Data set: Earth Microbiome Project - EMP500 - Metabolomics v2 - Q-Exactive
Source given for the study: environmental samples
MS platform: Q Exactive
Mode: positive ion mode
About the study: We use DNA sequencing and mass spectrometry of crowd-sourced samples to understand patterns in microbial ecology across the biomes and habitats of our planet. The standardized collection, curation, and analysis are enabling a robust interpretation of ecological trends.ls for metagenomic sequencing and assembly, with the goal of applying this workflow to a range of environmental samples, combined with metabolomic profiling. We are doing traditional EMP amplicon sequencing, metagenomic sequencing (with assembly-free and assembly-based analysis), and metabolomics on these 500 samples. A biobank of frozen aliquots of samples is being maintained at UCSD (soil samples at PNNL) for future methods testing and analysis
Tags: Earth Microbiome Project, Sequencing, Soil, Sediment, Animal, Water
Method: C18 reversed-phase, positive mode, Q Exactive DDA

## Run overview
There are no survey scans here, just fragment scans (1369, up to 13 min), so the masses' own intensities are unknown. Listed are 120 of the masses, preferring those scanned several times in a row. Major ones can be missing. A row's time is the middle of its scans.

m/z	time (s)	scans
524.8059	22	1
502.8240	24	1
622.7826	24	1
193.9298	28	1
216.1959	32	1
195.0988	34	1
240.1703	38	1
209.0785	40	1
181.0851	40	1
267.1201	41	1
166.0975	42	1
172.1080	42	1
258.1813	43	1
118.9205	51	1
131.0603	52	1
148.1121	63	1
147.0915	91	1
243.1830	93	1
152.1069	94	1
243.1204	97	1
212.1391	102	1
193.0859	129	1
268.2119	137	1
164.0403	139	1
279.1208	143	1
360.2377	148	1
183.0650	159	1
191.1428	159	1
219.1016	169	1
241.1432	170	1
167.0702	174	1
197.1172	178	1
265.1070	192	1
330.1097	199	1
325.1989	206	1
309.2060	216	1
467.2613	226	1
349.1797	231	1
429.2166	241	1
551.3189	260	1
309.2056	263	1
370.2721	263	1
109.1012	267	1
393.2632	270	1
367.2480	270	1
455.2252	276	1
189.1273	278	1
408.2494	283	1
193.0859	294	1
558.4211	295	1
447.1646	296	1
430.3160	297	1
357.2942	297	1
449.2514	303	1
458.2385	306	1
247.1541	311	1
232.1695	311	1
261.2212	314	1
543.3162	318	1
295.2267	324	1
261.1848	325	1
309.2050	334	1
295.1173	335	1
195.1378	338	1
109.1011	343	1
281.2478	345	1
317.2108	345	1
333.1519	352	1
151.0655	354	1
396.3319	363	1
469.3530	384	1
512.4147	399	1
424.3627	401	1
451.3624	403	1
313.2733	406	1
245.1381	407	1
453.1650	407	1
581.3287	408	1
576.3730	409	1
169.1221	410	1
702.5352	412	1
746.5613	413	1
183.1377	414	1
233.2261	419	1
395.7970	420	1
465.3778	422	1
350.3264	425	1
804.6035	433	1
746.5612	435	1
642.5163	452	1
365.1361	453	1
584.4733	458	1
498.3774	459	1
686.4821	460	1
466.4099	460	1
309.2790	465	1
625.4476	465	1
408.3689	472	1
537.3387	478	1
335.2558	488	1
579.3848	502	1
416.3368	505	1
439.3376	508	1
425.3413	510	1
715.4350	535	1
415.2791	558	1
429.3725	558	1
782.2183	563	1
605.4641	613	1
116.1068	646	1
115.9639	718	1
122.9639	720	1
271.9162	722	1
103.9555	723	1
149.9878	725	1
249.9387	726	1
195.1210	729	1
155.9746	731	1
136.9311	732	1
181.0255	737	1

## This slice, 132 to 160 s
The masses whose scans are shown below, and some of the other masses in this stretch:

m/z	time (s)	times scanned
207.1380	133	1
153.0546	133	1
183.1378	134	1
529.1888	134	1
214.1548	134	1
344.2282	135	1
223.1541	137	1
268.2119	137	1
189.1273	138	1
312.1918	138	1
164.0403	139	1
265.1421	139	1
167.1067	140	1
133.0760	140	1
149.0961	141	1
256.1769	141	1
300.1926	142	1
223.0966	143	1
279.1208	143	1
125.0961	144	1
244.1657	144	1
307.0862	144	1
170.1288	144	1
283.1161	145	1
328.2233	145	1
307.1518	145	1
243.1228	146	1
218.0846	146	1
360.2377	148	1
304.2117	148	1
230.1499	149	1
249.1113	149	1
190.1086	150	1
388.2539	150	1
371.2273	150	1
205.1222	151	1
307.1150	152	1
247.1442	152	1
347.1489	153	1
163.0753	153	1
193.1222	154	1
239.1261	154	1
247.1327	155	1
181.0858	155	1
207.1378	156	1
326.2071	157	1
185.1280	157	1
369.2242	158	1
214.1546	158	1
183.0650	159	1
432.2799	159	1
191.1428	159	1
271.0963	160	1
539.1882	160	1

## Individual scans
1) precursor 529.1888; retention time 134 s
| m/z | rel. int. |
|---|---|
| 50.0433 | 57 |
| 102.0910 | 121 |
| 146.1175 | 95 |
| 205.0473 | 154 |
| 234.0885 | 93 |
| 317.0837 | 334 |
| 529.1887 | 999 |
Ion C22H34NaO13+, likely [M+Na]+ of C22H34O13; structure open. This scan alone may not settle the call. Estimated probability 0.90.

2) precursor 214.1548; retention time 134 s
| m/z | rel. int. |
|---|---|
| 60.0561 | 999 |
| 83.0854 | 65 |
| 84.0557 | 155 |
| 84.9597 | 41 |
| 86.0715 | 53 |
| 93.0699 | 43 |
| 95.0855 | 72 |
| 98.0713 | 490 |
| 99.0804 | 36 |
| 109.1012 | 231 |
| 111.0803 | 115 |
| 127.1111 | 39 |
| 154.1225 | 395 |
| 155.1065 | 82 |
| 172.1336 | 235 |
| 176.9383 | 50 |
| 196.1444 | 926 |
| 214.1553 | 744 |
Ion C10H20N3O2+, likely [M+H]+ of C10H19N3O2; structure open. Estimated probability 0.77.

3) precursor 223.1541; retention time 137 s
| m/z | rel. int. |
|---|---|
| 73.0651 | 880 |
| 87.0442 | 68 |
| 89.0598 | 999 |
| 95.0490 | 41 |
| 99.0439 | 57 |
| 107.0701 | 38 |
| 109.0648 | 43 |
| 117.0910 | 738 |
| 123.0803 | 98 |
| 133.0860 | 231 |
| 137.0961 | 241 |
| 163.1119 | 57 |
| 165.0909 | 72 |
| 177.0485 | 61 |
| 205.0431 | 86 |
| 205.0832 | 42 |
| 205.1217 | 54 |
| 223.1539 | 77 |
Likely 3,6,9,12-Tetraoxatetradecan-1-ol, CCOCCOCCOCCOCCO (C10H22O5, [M+H]+). Estimated probability 0.72. Likely class: Organooxygen compounds.
Ranked candidates for C10H22O5 [M+H]+: 72% 3,6,9,12-Tetraoxatetradecan-1-ol, CCOCCOCCOCCOCCO | 28% something else

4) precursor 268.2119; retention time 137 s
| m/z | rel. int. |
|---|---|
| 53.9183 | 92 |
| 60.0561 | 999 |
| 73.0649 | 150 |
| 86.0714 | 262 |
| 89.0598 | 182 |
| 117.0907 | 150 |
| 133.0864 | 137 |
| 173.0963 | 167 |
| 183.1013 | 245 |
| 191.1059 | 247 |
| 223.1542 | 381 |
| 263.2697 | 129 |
Mass differences fit C2H7N to 223.1542. Ion C12H30NO5+, likely [M+NH4]+ of C12H26O5; structure open. Estimated probability 0.85. Likely class: Organooxygen compounds. This scan alone may not settle the call.

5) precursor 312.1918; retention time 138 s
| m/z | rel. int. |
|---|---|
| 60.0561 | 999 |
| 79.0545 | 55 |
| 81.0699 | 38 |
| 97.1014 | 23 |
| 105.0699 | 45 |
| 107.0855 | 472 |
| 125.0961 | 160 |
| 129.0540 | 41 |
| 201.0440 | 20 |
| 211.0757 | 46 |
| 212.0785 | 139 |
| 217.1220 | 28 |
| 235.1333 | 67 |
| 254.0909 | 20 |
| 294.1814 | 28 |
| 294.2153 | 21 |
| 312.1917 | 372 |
Tentative composition C15H26N3O4+. Estimated probability 0.51.

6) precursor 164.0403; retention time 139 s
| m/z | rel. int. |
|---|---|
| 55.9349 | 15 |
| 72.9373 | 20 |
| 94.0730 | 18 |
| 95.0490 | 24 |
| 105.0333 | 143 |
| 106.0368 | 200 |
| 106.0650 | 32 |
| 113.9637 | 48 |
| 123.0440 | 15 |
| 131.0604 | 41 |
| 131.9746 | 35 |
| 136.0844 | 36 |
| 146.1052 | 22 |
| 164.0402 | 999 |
Small ions: 131.0604 C8H7N2+. No confident formula. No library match.

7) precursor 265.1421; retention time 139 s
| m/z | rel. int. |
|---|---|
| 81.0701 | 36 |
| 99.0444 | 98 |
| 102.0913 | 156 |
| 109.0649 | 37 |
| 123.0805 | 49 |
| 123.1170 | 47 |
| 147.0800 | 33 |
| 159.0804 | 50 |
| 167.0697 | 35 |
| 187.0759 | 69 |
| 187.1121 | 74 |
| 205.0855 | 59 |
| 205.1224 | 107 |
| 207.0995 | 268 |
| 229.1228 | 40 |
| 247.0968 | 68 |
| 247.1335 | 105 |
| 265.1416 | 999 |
Tentative composition C13H22NaO4+. Another ion of the same compound would help confirm this. Estimated probability 0.52.

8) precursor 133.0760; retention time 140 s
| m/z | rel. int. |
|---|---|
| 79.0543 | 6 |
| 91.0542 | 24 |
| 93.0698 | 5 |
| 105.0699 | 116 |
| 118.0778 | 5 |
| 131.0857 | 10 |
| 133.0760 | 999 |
Ion C8H9N2+, likely [M+H]+ of C8H8N2; structure open.

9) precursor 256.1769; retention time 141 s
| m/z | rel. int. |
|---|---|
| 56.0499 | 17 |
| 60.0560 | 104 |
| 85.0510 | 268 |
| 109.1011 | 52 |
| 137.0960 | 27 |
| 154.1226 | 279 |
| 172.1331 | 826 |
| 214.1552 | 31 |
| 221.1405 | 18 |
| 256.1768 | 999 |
Small ions: 109.1011 C8H13+. No confident formula. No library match.

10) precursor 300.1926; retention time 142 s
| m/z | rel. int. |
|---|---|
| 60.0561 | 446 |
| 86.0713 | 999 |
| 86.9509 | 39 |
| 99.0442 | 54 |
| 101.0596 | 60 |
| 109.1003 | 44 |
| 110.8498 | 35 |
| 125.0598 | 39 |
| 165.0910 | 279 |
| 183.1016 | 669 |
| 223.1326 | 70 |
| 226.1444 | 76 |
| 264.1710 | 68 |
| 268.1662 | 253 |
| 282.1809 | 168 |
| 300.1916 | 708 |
Mass differences fit H2O to 282.1809, CH4O to 268.1662. Peaks explained: 268.1662 C13H22N3O3+, 183.1016 C10H15O3+, 165.0910 C10H13O2+, 86.0713 C3H8N3+. Tentative composition C14H26N3O4+. Estimated probability 0.51.

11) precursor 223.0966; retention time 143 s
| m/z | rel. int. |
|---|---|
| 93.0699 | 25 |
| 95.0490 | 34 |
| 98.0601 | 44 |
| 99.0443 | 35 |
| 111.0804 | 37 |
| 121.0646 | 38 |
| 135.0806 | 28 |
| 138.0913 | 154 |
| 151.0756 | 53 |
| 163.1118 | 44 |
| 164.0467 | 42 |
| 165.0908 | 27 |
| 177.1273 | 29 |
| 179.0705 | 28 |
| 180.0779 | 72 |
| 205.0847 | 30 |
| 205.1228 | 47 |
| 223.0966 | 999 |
Peaks explained: 179.0705 C10H11O3+, 151.0756 C9H11O2+, 121.0646 C8H9O+, 111.0804 C7H11O+, 99.0443 C5H7O2+, 95.0490 C6H7O+. Ion formula C12H15O4+; adduct and structure open. Estimated probability 0.97.

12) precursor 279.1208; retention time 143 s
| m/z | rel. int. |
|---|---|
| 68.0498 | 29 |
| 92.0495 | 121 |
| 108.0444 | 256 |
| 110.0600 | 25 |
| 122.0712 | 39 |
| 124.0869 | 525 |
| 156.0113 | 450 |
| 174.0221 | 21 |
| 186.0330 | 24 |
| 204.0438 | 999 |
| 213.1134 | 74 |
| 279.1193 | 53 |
Small ions: 124.0869 C6H10N3+, 108.0444 C6H6NO+, 92.0495 C6H6N+. No confident formula. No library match.

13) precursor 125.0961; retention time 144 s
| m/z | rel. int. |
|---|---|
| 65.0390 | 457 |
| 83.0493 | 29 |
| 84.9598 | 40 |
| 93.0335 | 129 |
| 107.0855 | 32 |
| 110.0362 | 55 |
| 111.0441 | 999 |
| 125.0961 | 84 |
Ion formula C8H13O+; adduct and structure open. Much of the strong signal is not assigned to this ion.

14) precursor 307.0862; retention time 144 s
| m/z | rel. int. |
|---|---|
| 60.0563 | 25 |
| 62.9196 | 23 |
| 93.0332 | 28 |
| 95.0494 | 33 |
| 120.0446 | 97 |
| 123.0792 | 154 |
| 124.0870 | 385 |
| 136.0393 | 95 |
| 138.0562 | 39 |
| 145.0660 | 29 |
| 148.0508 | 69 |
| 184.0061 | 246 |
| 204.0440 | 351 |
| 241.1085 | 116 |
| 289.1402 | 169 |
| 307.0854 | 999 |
Likely Cc1cc(C)nc(NS(=O)(=O)c2ccc(NC=O)cc2)n1 (C13H14N4O3S, [M+H]+). Estimated probability 0.71. Likely class: Benzene and substituted derivatives.
Ranked candidates for C13H14N4O3S [M+H]+: 71% Cc1cc(C)nc(NS(=O)(=O)c2ccc(NC=O)cc2)n1 | 29% something else

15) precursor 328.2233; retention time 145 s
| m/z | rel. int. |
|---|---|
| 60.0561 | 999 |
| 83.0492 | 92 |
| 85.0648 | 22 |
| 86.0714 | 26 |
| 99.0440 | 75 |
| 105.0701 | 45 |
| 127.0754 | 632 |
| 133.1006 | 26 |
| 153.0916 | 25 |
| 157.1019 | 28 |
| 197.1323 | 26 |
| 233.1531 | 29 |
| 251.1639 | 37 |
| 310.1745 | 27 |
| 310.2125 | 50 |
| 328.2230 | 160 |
Peaks explained: 310.2125 C16H28N3O3+, 127.0754 C7H11O2+, 99.0440 C5H7O2+, 83.0492 C5H7O+. Tentative composition C16H30N3O4+. Estimated probability 0.87.

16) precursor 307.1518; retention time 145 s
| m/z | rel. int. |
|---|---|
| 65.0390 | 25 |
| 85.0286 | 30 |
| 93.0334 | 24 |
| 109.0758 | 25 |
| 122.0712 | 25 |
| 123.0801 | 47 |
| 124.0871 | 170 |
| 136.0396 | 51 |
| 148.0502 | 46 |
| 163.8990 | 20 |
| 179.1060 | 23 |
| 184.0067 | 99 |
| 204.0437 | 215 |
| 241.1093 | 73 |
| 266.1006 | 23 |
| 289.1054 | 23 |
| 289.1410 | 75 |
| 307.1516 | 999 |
Mass differences fit H2O to 289.1410. Tentative composition C15H24NaO5+. This scan alone may not settle the call.

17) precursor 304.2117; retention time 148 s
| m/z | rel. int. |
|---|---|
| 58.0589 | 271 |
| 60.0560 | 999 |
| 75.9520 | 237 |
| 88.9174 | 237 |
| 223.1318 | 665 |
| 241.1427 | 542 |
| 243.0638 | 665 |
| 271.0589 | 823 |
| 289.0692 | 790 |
Tentative composition C15H30NO5+.

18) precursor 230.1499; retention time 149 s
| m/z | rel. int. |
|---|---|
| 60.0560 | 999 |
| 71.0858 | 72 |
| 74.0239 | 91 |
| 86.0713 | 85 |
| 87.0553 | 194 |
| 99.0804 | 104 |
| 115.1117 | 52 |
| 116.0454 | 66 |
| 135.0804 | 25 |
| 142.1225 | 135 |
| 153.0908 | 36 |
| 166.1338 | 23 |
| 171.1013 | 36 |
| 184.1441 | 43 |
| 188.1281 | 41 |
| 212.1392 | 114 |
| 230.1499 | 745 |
Ion C10H20N3O3+, likely [M+H]+ of C10H19N3O3; structure open. Estimated probability 0.97. Likely class: Carboxylic acids and derivatives.
Ranked candidates for C10H19N3O3 [M+H]+: 16% CCCCCC(=O)CC(N=C(N)N)C(=O)O (in silico) | 84% something else

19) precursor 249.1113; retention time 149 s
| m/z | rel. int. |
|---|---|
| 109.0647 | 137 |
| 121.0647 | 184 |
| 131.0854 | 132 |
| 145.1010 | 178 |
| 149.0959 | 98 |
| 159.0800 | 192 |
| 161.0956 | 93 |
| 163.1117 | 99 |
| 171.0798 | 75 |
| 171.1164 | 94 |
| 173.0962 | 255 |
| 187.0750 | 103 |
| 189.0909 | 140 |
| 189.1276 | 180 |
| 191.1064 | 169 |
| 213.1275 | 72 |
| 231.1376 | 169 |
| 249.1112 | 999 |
Mass differences fit C2H4O2 to 189.0909, C3H2O3 to 163.1117. Tentative composition C14H17O4+. This scan alone may not settle the call. Estimated probability 0.89.

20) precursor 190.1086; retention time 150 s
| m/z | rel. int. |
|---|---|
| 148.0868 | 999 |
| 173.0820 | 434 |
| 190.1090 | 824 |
Fragment formulas: 173.0820 C9H9N4+, 148.0868 C8H10N3+. Ion C9H12N5+, likely [M+H]+ of C9H11N5; structure open. Estimated probability 0.91.
Ranked candidates for C9H11N5 [M+H]+: 23% 2-(6-methyl-1H-benzimidazol-2-yl)guanidine, Cc1ccc2nc(N=C(N)N)[nH]c2c1 | 3% 2-(1H-indol-4-ylamino)guanidine, NC(N)=NNc1cccc2[nH]ccc12 | 74% something else

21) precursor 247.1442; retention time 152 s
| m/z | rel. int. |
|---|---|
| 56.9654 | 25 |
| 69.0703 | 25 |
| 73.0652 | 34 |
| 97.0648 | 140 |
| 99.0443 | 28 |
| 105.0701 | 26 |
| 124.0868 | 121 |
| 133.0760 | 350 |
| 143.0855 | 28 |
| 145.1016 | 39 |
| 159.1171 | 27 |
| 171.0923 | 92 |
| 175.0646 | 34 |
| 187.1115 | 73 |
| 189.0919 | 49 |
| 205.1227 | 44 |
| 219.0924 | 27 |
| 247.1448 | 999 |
Ion formula C14H19N2O2+; adduct and structure open. Estimated probability 0.97.

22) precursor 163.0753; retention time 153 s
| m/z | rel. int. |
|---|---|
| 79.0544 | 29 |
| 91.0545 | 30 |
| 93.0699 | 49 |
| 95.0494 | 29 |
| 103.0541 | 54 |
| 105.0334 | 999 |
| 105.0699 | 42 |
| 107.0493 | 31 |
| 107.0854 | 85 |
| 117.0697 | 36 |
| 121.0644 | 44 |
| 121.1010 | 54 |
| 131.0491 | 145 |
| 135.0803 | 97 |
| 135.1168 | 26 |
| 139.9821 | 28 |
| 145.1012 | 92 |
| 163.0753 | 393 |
Ion formula C10H11O2+; adduct and structure open. Estimated probability 1.00.
Ranked candidates for C10H10O2 [M+H]+: 38% Allyl benzoate, C=CCOC(=O)c1ccccc1 | 10% Benzoylacetone, CC(=O)CC(=O)c1ccccc1 | 6% cyclopropyl benzoate, O=C(OC1CC1)c1ccccc1 | 46% something else

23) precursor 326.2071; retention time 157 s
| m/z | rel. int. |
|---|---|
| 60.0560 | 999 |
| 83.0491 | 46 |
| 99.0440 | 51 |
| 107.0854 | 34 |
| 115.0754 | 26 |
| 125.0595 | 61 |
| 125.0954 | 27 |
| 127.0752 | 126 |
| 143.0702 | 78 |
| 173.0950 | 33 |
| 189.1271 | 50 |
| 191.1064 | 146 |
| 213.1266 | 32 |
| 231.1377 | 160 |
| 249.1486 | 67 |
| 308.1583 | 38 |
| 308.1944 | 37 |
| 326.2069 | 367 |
Assigned ions: 231.1377 C15H19O2+, 191.1064 C12H15O2+, 143.0702 C7H11O3+, 127.0752 C7H11O2+. Tentative composition C16H28N3O4+. Estimated probability 0.51.

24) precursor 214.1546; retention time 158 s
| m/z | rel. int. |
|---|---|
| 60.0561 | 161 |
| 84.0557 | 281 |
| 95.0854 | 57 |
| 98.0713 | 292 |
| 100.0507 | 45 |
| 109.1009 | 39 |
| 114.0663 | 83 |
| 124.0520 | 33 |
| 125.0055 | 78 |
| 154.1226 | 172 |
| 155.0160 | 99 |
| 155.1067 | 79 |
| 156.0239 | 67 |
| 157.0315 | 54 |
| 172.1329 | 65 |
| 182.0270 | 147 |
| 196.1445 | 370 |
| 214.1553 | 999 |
Ion formula C10H20N3O2+; adduct and structure open. Estimated probability 0.95.

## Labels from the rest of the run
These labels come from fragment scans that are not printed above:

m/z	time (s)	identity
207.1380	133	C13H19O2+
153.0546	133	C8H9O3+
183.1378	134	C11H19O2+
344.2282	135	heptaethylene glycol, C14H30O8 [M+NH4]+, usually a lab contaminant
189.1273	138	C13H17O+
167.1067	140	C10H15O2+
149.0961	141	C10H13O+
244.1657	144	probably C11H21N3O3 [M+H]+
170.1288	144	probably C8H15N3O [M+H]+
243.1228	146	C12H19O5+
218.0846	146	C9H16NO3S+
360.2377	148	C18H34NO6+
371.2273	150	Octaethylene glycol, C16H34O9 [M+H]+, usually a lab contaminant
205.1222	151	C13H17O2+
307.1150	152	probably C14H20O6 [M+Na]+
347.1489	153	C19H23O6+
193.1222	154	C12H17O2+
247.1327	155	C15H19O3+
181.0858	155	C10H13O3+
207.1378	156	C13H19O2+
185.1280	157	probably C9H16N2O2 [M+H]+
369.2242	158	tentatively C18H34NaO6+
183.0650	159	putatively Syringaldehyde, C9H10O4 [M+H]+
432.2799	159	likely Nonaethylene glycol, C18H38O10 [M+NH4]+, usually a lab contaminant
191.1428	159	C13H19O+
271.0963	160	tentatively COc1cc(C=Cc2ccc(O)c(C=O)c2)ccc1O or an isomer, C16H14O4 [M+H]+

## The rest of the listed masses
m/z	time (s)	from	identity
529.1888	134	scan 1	probably C22H34O13 [M+Na]+
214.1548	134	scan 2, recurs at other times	probably C10H19N3O2 [M+H]+ (perhaps background, or a peak's tail)
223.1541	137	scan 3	likely 3,6,9,12-Tetraoxatetradecan-1-ol, C10H22O5 [M+H]+, usually a lab contaminant
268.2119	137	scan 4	probably C12H26O5 [M+NH4]+
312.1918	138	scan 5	tentatively C15H26N3O4+
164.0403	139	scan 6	no label
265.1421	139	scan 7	tentatively C13H22NaO4+
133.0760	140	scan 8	probably C8H8N2 [M+H]+
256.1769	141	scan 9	no label
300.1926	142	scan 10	tentatively C14H26N3O4+
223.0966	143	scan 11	C12H15O4+
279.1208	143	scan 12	no label
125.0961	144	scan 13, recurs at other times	probably C8H13O+ (the spectrum may be mixed) (perhaps background, or a peak's tail)
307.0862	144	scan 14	likely Cc1cc(C)nc(NS(=O)(=O)c2ccc(NC=O)cc2)n1, C13H14N4O3S [M+H]+
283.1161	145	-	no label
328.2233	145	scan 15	tentatively C16H30N3O4+
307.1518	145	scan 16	tentatively C15H24NaO5+
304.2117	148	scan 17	tentatively C15H30NO5+
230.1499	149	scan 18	probably C10H19N3O3 [M+H]+
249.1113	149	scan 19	tentatively C14H17O4+
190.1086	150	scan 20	probably C9H11N5 [M+H]+
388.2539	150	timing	probably [M+NH4]+ of the molecule that gives 371.2273 (Octaethylene glycol), usually a lab contaminant
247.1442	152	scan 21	C14H19N2O2+
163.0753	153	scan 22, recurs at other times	C10H11O2+ (perhaps background, or a peak's tail)
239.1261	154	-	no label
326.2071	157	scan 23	tentatively C16H28N3O4+
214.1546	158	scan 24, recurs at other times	C10H20N3O2+ (perhaps background, or a peak's tail)
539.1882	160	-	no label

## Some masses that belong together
- At 150 s, 2 masses probably come from one molecule, Octaethylene glycol (C16H34O9), usually a lab contaminant: 371.2273 [M+H]+ and 388.2539 [M+NH4]+.